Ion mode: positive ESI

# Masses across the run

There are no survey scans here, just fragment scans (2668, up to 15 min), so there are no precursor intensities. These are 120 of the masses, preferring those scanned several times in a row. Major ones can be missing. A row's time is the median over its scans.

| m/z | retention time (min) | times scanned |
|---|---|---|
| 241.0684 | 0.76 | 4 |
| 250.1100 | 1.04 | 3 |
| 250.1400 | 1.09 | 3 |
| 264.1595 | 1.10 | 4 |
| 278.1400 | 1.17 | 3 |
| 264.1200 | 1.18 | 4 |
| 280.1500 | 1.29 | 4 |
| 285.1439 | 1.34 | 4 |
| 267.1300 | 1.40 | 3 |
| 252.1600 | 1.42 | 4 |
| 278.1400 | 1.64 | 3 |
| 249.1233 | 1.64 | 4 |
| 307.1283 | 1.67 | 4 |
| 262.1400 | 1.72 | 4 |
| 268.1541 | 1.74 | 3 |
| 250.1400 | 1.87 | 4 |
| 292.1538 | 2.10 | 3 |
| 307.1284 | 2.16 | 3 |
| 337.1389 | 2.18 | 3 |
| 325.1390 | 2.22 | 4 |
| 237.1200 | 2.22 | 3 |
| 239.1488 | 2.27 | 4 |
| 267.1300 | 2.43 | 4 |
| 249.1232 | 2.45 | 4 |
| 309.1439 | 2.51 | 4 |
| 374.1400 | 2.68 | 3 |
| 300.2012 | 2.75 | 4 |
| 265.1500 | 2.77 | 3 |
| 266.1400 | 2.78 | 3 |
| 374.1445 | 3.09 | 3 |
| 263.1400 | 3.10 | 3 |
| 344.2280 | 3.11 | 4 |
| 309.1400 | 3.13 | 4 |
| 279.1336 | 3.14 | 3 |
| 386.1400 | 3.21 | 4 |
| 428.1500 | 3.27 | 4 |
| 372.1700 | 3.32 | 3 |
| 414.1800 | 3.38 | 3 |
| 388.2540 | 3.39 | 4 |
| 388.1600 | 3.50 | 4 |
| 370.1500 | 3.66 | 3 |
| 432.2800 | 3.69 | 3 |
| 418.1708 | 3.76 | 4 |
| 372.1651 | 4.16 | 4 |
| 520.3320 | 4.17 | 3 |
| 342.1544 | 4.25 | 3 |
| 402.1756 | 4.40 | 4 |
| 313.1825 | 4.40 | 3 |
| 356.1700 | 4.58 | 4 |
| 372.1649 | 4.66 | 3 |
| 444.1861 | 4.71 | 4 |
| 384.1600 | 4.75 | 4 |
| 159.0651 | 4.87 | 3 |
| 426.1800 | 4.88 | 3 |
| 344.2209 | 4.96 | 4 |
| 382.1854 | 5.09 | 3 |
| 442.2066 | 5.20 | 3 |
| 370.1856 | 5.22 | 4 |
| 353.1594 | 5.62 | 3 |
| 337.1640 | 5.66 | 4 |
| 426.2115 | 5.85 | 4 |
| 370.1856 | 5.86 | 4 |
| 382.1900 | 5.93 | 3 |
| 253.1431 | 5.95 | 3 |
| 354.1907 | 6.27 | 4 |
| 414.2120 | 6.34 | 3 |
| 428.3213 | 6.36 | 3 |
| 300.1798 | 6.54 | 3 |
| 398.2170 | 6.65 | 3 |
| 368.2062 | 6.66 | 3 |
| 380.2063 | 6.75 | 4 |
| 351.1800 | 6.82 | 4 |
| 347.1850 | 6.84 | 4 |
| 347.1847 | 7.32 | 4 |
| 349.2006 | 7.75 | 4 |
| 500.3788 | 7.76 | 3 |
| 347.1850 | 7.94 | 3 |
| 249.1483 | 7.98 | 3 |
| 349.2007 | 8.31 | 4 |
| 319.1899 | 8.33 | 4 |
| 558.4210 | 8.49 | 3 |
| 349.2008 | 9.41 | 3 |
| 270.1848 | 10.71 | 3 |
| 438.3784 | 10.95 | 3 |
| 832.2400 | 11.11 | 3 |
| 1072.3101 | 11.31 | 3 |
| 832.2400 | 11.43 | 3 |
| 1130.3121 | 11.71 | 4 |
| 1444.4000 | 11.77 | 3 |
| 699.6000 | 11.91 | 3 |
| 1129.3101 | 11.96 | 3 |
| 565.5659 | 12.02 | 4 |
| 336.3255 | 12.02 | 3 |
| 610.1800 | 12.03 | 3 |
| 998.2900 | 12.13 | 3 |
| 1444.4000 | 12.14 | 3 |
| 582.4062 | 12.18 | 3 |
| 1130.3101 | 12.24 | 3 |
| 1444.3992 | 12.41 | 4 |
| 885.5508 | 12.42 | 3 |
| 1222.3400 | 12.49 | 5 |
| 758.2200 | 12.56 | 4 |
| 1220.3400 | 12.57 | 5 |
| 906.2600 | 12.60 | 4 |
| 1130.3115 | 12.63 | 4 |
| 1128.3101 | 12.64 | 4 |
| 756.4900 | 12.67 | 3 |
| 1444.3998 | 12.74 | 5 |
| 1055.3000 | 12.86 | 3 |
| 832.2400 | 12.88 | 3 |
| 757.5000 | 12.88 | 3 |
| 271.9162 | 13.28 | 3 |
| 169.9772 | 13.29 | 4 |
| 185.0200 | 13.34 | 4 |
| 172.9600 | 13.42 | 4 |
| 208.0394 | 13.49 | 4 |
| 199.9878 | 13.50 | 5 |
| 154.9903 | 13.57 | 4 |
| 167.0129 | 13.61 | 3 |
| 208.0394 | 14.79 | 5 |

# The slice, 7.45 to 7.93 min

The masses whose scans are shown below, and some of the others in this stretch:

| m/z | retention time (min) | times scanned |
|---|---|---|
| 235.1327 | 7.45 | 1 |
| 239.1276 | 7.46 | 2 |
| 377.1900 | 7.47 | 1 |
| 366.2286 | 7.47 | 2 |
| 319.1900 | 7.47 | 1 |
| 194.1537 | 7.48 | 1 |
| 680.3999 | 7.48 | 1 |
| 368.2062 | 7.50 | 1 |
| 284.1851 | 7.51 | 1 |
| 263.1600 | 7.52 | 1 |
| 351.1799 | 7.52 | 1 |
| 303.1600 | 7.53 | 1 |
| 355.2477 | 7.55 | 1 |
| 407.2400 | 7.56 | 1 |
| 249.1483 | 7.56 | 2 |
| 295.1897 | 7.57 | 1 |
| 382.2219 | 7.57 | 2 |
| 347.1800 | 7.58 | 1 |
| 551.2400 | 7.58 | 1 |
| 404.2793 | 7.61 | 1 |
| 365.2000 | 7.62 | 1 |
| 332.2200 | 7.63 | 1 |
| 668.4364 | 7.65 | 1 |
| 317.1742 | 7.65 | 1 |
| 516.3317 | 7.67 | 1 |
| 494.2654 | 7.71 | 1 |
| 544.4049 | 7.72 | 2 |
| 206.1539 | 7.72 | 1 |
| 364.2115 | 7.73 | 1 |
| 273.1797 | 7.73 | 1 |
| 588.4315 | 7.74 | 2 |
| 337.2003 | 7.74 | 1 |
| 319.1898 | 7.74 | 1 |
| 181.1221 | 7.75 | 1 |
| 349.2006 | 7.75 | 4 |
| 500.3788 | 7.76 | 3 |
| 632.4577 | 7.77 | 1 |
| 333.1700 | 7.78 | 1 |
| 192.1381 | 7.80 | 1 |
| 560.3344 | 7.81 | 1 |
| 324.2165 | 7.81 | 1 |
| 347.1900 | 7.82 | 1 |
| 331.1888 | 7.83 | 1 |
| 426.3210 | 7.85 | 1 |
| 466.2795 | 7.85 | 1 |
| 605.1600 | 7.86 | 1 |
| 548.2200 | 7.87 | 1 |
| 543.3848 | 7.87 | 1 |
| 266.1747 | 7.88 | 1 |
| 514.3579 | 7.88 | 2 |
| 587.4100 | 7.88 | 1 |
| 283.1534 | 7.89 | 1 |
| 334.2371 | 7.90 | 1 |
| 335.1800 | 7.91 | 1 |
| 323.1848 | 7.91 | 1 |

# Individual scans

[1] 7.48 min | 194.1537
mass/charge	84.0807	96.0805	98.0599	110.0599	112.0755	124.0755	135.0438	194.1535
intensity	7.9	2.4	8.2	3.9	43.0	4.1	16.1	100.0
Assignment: The ion is C12H20NO+. Confidence 1.00.
Peaks:
  194.1535 precursor
  124.0755 C7H10NO+ (loss of C5H10)
  112.0755 C6H10NO+ (loss of C6H10)
  110.0599 C6H8NO+ (loss of C6H12)
  98.0599 C5H8NO+ (loss of C7H12)
  96.0805 C6H10N+ (loss of C6H10O)
  84.0807 C5H10N+

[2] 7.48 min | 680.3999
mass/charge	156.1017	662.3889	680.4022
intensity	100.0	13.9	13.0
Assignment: Tentative composition C36H58NO11+. Confidence 0.61.
Peaks:
  680.4022 precursor
  662.3889 C36H56NO10+ (loss of H2O)
  156.1017 C8H14NO2+

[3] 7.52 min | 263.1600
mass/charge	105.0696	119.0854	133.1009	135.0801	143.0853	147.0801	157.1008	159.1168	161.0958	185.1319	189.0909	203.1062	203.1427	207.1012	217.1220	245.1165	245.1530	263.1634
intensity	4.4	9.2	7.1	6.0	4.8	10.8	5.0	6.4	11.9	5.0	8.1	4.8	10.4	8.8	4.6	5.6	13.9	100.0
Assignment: No confident match or formula.

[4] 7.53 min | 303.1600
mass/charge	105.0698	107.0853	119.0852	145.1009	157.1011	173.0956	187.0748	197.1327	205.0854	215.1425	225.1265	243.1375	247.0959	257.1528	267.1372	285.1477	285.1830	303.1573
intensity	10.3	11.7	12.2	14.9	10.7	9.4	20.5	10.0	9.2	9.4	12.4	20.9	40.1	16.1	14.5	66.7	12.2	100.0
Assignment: The ion is C18H23O4+. Confidence 1.00.
Peaks:
  303.1573 precursor
  285.1477 C18H21O3+ (loss of H2O)
  267.1372 C18H19O2+ (loss of 2 H2O)
  257.1528 C17H21O2+ (loss of CH2O2)
  247.0959 C14H15O4+ (loss of C4H8)
  243.1375 C16H19O2+ (loss of C2H4O2)
  225.1265 C16H17O+ (loss of C2H6O3)
  215.1425 C15H19O+ (loss of C3H4O3)
  205.0854 C12H13O3+ (loss of C6H10O)
  197.1327 C15H17+
  187.0748 C12H11O2+
  173.0956 C12H13O+
  157.1011 C12H13+
  119.0852 C9H11+
  107.0853 C8H11+
  105.0698 C8H9+

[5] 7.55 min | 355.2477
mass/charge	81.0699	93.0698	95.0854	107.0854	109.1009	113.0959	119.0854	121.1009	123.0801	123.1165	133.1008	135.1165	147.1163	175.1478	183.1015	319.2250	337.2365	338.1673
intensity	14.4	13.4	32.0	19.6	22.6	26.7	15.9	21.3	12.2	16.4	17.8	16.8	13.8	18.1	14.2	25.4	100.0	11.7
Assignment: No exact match. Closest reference: FA 18:2;O3 ([M+H-H2O]+ 311.2217), shifted by +44.0262 (+C2H4O). (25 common, 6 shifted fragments) Ion formula C20H35O5+. The scaffold is a hypothesis.
Peaks:
  337.2365 C20H33O4+ (loss of H2O)
  147.1163 C11H15+
  135.1165 C10H15+
  133.1008 C10H13+
  123.1165 C9H15+
  123.0801 C8H11O+
  121.1009 C9H13+
  119.0854 C9H11+
  113.0959 C7H13O+
  109.1009 C8H13+
  107.0854 C8H11+
  95.0854 C7H11+
  93.0698 C7H9+
  81.0699 C6H9+

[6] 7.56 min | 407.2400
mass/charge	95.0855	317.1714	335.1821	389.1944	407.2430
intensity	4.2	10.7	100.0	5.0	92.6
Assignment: Not annotated.

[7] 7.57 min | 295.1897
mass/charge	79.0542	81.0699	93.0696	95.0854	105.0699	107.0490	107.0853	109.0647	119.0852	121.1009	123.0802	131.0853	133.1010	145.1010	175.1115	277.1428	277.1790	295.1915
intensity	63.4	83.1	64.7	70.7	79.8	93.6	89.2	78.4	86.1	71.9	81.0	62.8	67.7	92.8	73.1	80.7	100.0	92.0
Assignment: Likely formula C17H26O4 ([M+H]+, ion C17H27O4+). Confidence 0.91.
Chance of each structure for C17H26O4 [M+H]+:
  koshikalide, COC1C=CCCC(C)=CCC(C)=CC(=O)OC(CO)C1 (0.06)
  Phytuberin, CC(=O)OC(C)(C)C1CCC2(C)COC3(C)C=COC23C1 (0.04)
  none of these (0.90)
Peaks:
  295.1915 precursor
  277.1790 C17H25O3+ (loss of H2O)
  175.1115 C12H15O+
  133.1010 C10H13+
  131.0853 C10H11+
  123.0802 C8H11O+
  121.1009 C9H13+
  119.0852 C9H11+
  109.0647 C7H9O+
  107.0853 C8H11+
  107.0490 C7H7O+
  105.0699 C8H9+
  95.0854 C7H11+
  93.0696 C7H9+
  81.0699 C6H9+
  79.0542 C6H7+

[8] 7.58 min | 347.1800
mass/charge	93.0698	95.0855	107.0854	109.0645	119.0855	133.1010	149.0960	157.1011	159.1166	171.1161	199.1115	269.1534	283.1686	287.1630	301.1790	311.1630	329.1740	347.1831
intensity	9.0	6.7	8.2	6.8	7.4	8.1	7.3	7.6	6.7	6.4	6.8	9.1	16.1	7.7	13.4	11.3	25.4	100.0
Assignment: Probably not a sample metabolite as such: calcium adduct ion, CaC15H33NO3S+. Confidence 0.51.

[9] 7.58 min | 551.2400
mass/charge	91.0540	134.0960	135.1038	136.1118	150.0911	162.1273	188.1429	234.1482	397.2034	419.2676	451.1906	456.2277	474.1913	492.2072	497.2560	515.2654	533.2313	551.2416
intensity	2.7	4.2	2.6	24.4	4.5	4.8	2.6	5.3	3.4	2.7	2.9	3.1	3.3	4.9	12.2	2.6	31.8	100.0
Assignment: By mass alone: 162.1273 C11H16N+, 150.0911 C9H12NO+, 136.1118 C9H14N+, 134.0960 C9H12N+, 91.0540 C7H7+.

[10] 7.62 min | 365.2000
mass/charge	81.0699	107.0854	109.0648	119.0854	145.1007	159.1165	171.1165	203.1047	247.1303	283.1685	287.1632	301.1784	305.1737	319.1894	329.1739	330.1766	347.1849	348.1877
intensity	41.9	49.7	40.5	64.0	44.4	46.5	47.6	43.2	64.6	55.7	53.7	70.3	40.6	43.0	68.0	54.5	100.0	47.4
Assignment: Probably not a sample metabolite as such: calcium adduct ion, CaC16H36NO3Cl+. A better scan would help confirm this. Confidence 0.65.

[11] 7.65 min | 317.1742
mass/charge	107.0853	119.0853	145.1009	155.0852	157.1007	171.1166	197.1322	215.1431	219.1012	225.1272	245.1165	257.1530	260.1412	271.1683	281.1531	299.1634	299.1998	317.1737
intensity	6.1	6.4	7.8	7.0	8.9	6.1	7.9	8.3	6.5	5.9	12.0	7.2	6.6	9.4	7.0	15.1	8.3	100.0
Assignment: The ion is C19H25O4+. Confidence 1.00.
Peaks:
  317.1737 precursor
  299.1634 C19H23O3+ (loss of H2O)
  281.1531 C19H21O2+ (loss of 2 H2O)
  271.1683 C18H23O2+ (loss of CH2O2)
  260.1412 C16H20O3+•
  257.1530 C17H21O2+ (loss of C2H4O2)
  245.1165 C15H17O3+ (loss of C4H8O)
  225.1272 C16H17O+ (loss of C3H8O3)
  219.1012 C13H15O3+ (loss of C6H10O)
  215.1431 C15H19O+
  197.1322 C15H17+
  171.1166 C13H15+
  157.1007 C12H13+
  155.0852 C12H11+
  119.0853 C9H11+
  107.0853 C8H11+

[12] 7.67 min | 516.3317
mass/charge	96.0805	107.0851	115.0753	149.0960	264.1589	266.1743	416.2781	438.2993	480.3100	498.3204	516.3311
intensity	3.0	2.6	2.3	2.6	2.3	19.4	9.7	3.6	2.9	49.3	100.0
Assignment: The ion is C30H46NO6+. Confidence 1.00.
Peaks:
  516.3311 precursor
  498.3204 C30H44NO5+ (loss of H2O)
  480.3100 C30H42NO4+ (loss of 2 H2O)
  438.2993 C28H40NO3+ (loss of C2H6O3)
  416.2781 C25H38NO4+
  266.1743 C15H24NO3+
  264.1589 C15H22NO3+
  149.0960 C10H13O+
  115.0753 C6H11O2+
  107.0851 C8H11+
  96.0805 C6H10N+

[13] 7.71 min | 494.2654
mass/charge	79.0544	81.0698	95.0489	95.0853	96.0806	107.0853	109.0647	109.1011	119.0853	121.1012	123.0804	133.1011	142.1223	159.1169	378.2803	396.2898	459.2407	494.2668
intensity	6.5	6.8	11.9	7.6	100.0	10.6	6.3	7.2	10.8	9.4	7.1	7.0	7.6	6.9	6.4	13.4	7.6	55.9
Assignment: Candidate ion formulas, none certain: C26H41NO6P+, score 0.82. If right, neutral C26H40NO6P, [M+H]+. Under C26H41NO6P+: assigned ions: 396.2898 C26H38NO2+, 159.1169 C12H15+, 142.1223 C8H16NO+, 133.1011 C10H13+, 123.0804 C8H11O+, 121.1012 C9H13+, 119.0853 C9H11+, 109.1011 C8H13+, 109.0647 C7H9O+, 107.0853 C8H11+, 96.0806 C6H10N+, 95.0853 C7H11+, 95.0489 C6H7O+, 81.0698 C6H9+, 79.0544 C6H7+.

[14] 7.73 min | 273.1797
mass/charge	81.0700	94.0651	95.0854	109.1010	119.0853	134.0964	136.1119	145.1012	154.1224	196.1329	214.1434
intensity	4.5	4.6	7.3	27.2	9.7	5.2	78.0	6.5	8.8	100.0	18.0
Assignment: Likely formula C13H21NO4 ([M+NH4]+, ion C13H25N2O4+). Confidence 0.95.
Peaks:
  214.1434 C11H20NO3+ (loss of C2H5NO)
  196.1329 C11H18NO2+ (loss of C2H7NO2)
  154.1224 C9H16NO+
  136.1119 C9H14N+
  134.0964 C9H12N+
  119.0853 C9H11+
  109.1010 C8H13+
  95.0854 C7H11+
  94.0651 C6H8N+
  81.0700 C6H9+

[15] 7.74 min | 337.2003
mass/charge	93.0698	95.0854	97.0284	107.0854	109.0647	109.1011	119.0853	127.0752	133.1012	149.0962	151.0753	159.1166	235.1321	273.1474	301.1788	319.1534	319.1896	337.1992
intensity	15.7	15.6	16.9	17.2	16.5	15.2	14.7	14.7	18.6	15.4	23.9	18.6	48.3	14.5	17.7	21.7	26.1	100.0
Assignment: The ion is C19H29O5+. Confidence 1.00.
Peaks:
  337.1992 precursor
  319.1896 C19H27O4+ (loss of H2O)
  301.1788 C19H25O3+ (loss of 2 H2O)
  273.1474 C17H21O3+
  235.1321 C14H19O3+
  159.1166 C12H15+
  151.0753 C9H11O2+
  149.0962 C10H13O+
  133.1012 C10H13+
  127.0752 C7H11O2+
  119.0853 C9H11+
  109.1011 C8H13+
  109.0647 C7H9O+
  107.0854 C8H11+
  97.0284 C5H5O2+
  95.0854 C7H11+
  93.0698 C7H9+

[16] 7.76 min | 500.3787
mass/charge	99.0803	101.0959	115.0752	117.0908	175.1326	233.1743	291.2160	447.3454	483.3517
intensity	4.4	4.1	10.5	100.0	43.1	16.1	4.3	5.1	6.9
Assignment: [M+NH4]+ of C24H50O9, probably PPG (8), CC(O)COC(C)COC(C)COC(C)COC(C)COC(C)COC(C)COC(C)CO. Confidence 0.77. Likely class: Organooxygen compounds.
Chance of each structure for C24H50O9 [M+NH4]+:
  PPG (8), CC(O)COC(C)COC(C)COC(C)COC(C)COC(C)COC(C)COC(C)CO (0.77)
  OCCCOCCCOCCCOCCCOCCCOCCCOCCCOCCCO (0.05)
  CC(O)COC(C)COC(C)COC(C)COCC(C)OCC(C)OCC(C)OCC(C)O (0.04)
  none of these (0.14)
Peaks:
  483.3517 C24H51O9+ (loss of NH3)
  233.1743 C12H25O4+
  175.1326 C9H19O3+
  117.0908 C6H13O2+
  115.0752 C6H11O2+
  101.0959 C6H13O+
  99.0803 C6H11O+

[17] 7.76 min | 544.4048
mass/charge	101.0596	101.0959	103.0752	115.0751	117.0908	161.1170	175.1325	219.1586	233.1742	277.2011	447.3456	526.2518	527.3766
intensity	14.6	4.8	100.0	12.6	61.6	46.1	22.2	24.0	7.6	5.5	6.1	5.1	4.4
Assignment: Likely formula C26H54O10 ([M+NH4]+, ion C26H58NO10+). Confidence 0.95.
Chance of each structure for C26H54O10 [M+NH4]+:
  CC(O)COC(C)COC(C)COC(C)COC(C)COC(C)COC(C)COC(C)COCCO (in silico) (0.13)
  CC(CO)OCC(C)OCC(C)OCC(C)OCC(C)OCC(C)OCC(C)OCC(C)OCCO (in silico) (0.08)
  none of these (0.79)
Peaks:
  527.3766 C26H55O10+ (loss of NH3)
  277.2011 C14H29O5+
  233.1742 C12H25O4+
  219.1586 C11H23O4+
  175.1325 C9H19O3+
  161.1170 C8H17O3+
  117.0908 C6H13O2+
  115.0751 C6H11O2+
  103.0752 C5H11O2+
  101.0959 C6H13O+
  101.0596 C5H9O2+

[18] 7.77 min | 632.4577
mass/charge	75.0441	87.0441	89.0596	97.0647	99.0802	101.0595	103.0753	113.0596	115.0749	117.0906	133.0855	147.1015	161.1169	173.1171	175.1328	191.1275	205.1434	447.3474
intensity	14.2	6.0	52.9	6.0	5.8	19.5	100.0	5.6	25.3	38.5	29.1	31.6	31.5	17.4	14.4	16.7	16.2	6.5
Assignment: Likely formula C30H62O12 ([M+NH4]+, ion C30H66NO12+). Confidence 0.98. Likely class: Organooxygen compounds.
Peaks:
  205.1434 C10H21O4+
  191.1275 C9H19O4+
  175.1328 C9H19O3+
  173.1171 C9H17O3+
  161.1169 C8H17O3+
  147.1015 C7H15O3+
  133.0855 C6H13O3+
  117.0906 C6H13O2+
  115.0749 C6H11O2+
  113.0596 C6H9O2+
  103.0753 C5H11O2+
  101.0595 C5H9O2+
  99.0802 C6H11O+
  97.0647 C6H9O+
  89.0596 C4H9O2+
  87.0441 C4H7O2+
  75.0441 C3H7O2+

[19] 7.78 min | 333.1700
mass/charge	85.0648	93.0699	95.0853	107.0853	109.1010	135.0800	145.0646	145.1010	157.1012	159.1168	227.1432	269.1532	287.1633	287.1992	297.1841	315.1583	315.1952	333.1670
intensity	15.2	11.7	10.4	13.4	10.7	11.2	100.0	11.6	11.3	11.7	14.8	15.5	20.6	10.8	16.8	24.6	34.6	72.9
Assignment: Tentative composition C19H25O5+. Confidence 0.83.
Peaks:
  333.1670 precursor
  315.1583 C19H23O4+ (loss of H2O)
  287.1633 C18H23O3+ (loss of CH2O2)
  269.1532 C18H21O2+ (loss of CH2O2 + H2O)
  227.1432 C16H19O+
  159.1168 C12H15+
  157.1012 C12H13+
  145.0646 C10H9O+
  135.0800 C9H11O+
  109.1010 C8H13+
  107.0853 C8H11+
  95.0853 C7H11+
  93.0699 C7H9+
  85.0648 C5H9O+

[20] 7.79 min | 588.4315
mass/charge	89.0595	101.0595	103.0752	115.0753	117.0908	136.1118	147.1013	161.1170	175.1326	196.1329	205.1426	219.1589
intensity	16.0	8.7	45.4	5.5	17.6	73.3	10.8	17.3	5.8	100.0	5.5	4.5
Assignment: The ion is C28H62NO11+. A better scan would help confirm this. Confidence 0.94.
Peaks:
  219.1589 C11H23O4+
  205.1426 C10H21O4+
  196.1329 C11H18NO2+
  175.1326 C9H19O3+
  161.1170 C8H17O3+
  147.1013 C7H15O3+
  117.0908 C6H13O2+
  115.0753 C6H11O2+
  103.0752 C5H11O2+
  101.0595 C5H9O2+
  89.0595 C4H9O2+

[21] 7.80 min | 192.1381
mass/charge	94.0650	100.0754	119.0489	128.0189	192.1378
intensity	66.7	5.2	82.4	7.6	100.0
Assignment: Likely formula C12H17NO ([M+H]+, ion C12H18NO+). Confidence 0.92. Likely class: Benzene and substituted derivatives. A better scan would help confirm this.
Chance of each structure for C12H17NO [M+H]+:
  DEET, CCN(CC)C(=O)c1cccc(C)c1 (0.30)
  N,N-diethyl-4-methylbenzamide, CCN(CC)C(=O)c1ccc(C)cc1 (0.07)
  none of these (0.63)
Peaks:
  192.1378 precursor
  119.0489 C8H7O+ (loss of C4H11N)
  100.0754 C5H10NO+ (loss of C7H8)
  94.0650 C6H8N+ (loss of C6H10O)

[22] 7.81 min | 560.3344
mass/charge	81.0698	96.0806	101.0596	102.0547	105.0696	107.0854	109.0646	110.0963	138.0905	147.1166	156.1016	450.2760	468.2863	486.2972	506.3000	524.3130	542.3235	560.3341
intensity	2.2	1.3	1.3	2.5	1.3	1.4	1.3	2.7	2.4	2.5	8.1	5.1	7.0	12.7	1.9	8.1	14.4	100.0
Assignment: Losses from the precursor: H2O to 542.3235, 2 H2O to 524.3130. Candidate ion formulas, none certain: C28H51NO8P+, score 0.78; C33H47NNaO5+, score 0.19. If right, neutral C28H50NO8P, [M+H]+. Under C28H51NO8P+: fragment formulas: 542.3235 C28H49NO7P+, 524.3130 C28H47NO6P+, 486.2972 C25H45NO6P+, 468.2863 C25H43NO5P+, 450.2760 C25H41NO4P+, 156.1016 C8H14NO2+, 147.1166 C11H15+, 138.0905 C8H12NO+, 110.0963 C7H12N+, 109.0646 C7H9O+, 107.0854 C8H11+, 105.0696 C8H9+, 102.0547 C4H8NO2+, 101.0596 C5H9O2+, 96.0806 C6H10N+, 81.0698 C6H9+.

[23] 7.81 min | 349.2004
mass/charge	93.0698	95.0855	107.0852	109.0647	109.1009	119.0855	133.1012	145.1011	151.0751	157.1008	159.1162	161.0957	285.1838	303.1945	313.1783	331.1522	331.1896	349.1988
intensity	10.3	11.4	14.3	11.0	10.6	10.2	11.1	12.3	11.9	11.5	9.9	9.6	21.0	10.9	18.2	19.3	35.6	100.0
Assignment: Likely formula C20H28O5 ([M+H]+, ion C20H29O5+). Confidence 0.87.
Peaks:
  349.1988 precursor
  331.1896 C20H27O4+ (loss of H2O)
  313.1783 C20H25O3+ (loss of 2 H2O)
  303.1945 C19H27O3+ (loss of CH2O2)
  285.1838 C19H25O2+ (loss of CH2O2 + H2O)
  161.0957 C11H13O+
  159.1162 C12H15+
  157.1008 C12H13+
  151.0751 C9H11O2+
  133.1012 C10H13+
  119.0855 C9H11+
  109.1009 C8H13+
  109.0647 C7H9O+
  107.0852 C8H11+
  95.0855 C7H11+
  93.0698 C7H9+

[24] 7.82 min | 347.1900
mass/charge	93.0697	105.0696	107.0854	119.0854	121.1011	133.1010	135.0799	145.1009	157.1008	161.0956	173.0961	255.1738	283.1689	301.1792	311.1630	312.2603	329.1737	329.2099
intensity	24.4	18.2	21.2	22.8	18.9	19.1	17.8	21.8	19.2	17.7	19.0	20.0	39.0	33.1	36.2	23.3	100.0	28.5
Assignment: Probably not a sample metabolite as such: calcium adduct ion, CaC16H34NO2Cl+. Confidence 0.64.

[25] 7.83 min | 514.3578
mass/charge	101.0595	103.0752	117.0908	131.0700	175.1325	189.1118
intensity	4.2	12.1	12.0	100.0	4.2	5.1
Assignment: Likely formula C24H48O10 ([M+NH4]+, ion C24H52NO10+). Confidence 0.98. Likely class: Organooxygen compounds.
Chance of each structure for C24H48O10 [M+NH4]+:
  CC(O)COC(C)COC(C)COC(C)COC(C)COC(C)COC(C)COC(C)C(=O)O (in silico) (0.13)
  CC(O)COC(C)COC(C)COC(C)COC(C)COC(C)COC(C)COCCC(=O)O (0.10)
  CC(O)COC(C)COC(C)COC(C)C(=O)OC(C)COC(C)COC(C)COC(C)CO (0.04)
  none of these (0.73)
Peaks:
  189.1118 C9H17O4+
  175.1325 C9H19O3+
  131.0700 C6H11O3+
  117.0908 C6H13O2+
  103.0752 C5H11O2+
  101.0595 C5H9O2+

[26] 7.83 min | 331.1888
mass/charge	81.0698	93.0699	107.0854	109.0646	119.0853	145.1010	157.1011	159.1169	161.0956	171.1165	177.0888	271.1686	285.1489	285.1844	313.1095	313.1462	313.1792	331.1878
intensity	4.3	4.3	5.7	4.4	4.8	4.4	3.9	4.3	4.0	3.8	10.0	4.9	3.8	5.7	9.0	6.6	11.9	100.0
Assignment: Losses from the precursor: H2O to 313.1792, C2H4O2 to 271.1686. By mass alone: 171.1165 C13H15+, 159.1169 C12H15+, 157.1011 C12H13+, 119.0853 C9H11+, 109.0646 C7H9O+, 107.0854 C8H11+, 93.0699 C7H9+, 81.0698 C6H9+.

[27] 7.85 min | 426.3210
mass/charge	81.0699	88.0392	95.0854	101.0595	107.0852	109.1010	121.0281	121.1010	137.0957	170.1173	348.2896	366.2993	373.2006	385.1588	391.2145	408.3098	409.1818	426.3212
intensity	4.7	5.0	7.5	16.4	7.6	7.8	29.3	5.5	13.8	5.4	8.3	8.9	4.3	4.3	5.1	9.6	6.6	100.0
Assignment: The ion is C24H44NO5+. Confidence 1.00.
Peaks:
  426.3212 precursor
  408.3098 C24H42NO4+ (loss of H2O)
  366.2993 C22H40NO3+ (loss of C2H4O2)
  348.2896 C22H38NO2+ (loss of C2H6O3)
  170.1173 C9H16NO2+
  137.0957 C9H13O+
  121.1010 C9H13+
  121.0281 C7H5O2+
  109.1010 C8H13+
  107.0852 C8H11+
  101.0595 C5H9O2+
  95.0854 C7H11+
  88.0392 C3H6NO2+
  81.0699 C6H9+

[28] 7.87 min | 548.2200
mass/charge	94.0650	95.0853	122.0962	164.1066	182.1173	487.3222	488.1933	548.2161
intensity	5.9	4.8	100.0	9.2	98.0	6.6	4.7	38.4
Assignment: By mass alone: 164.1066 C10H14NO+, 122.0962 C8H12N+, 94.0650 C6H8N+.

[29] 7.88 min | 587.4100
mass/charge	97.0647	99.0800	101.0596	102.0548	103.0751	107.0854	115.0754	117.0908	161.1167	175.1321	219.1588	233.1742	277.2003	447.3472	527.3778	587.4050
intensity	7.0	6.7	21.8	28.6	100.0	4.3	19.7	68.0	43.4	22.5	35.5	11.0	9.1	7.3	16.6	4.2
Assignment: By mass alone: 161.1167 C8H17O3+, 117.0908 C6H13O2+, 115.0754 C6H11O2+, 103.0751 C5H11O2+, 102.0548 C4H8NO2+, 101.0596 C5H9O2+, 99.0800 C6H11O+, 97.0647 C6H9O+.

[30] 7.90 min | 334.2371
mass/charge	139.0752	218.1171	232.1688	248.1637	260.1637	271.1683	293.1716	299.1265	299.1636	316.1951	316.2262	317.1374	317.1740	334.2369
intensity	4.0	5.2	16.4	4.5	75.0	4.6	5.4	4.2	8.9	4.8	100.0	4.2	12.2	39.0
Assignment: The ion is C20H32NO3+. Confidence 1.00.
Peaks:
  334.2369 precursor
  316.2262 C20H30NO2+ (loss of H2O)
  271.1683 C18H23O2+
  260.1637 C16H22NO2+ (loss of C4H10O)
  248.1637 C15H22NO2+ (loss of C5H10O)
  232.1688 C15H22NO+
  218.1171 C13H16NO2+
  139.0752 C8H11O2+

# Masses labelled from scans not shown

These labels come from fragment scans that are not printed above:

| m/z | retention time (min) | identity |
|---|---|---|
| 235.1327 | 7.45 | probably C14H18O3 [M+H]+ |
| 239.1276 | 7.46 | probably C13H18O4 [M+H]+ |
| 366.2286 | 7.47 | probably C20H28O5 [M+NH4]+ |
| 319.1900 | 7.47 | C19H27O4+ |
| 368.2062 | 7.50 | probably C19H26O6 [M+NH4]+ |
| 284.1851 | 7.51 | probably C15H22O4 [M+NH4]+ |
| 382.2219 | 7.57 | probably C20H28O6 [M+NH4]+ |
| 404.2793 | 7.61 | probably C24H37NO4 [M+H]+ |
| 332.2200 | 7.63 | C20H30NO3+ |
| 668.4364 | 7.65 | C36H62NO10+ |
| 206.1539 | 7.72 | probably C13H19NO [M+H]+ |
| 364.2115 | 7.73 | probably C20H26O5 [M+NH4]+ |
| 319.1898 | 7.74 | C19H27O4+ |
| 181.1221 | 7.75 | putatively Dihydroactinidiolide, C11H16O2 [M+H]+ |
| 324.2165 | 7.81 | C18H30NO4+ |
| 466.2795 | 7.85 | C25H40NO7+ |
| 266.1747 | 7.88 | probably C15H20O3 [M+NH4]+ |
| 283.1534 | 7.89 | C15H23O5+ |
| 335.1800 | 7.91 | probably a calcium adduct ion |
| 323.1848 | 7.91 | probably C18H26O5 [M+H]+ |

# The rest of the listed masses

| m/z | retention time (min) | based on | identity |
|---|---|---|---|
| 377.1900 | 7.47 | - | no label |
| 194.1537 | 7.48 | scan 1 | C12H20NO+ |
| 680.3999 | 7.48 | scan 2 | tentatively C36H58NO11+ |
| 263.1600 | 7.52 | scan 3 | no label |
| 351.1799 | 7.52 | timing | probably [M+H]+ of the molecule that gives 368.2062 (C19H26O6) |
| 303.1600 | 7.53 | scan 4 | C18H23O4+ |
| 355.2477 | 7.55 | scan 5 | C20H35O5+ |
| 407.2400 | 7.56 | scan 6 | no label |
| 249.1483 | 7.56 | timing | probably [M+H-H2O]+ of the molecule that gives 284.1851 (C15H22O4) |
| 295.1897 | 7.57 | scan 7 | probably C17H26O4 [M+H]+ |
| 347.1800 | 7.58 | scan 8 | probably a calcium adduct ion |
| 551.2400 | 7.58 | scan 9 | no label |
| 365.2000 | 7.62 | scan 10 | probably a calcium adduct ion |
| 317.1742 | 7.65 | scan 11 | C19H25O4+ |
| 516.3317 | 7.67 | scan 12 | C30H46NO6+ |
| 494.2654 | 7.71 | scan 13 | no label |
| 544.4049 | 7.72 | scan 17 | probably C26H54O10 [M+NH4]+ |
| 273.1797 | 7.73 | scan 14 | probably C13H21NO4 [M+NH4]+ |
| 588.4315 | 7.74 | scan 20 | probably C28H62NO11+ |
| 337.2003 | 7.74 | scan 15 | C19H29O5+ |
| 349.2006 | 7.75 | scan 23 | probably C20H28O5 [M+H]+ |
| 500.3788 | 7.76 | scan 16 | likely PPG (8), C24H50O9 [M+NH4]+, usually a lab contaminant |
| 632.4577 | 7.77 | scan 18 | probably C30H62O12 [M+NH4]+ |
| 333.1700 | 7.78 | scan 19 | tentatively C19H25O5+ |
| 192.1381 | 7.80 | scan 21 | probably C12H17NO [M+H]+ |
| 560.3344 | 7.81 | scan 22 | no label |
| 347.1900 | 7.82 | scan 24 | probably a calcium adduct ion |
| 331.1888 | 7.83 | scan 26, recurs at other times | no label (perhaps background, or a peak's tail) |
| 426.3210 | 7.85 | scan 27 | C24H44NO5+ |
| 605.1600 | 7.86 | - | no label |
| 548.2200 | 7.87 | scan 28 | no label |
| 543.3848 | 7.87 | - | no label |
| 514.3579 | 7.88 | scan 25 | probably C24H48O10 [M+NH4]+ |
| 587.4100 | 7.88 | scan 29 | no label |
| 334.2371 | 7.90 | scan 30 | C20H32NO3+ |

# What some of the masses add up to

- At 7.50 min, 2 masses probably come from one molecule, C19H26O6: 368.2062 [M+NH4]+ and 351.1799 [M+H]+.
- At 7.51 min, 2 masses probably come from one molecule, C15H22O4: 284.1851 [M+NH4]+ and 249.1483 [M+H-H2O]+.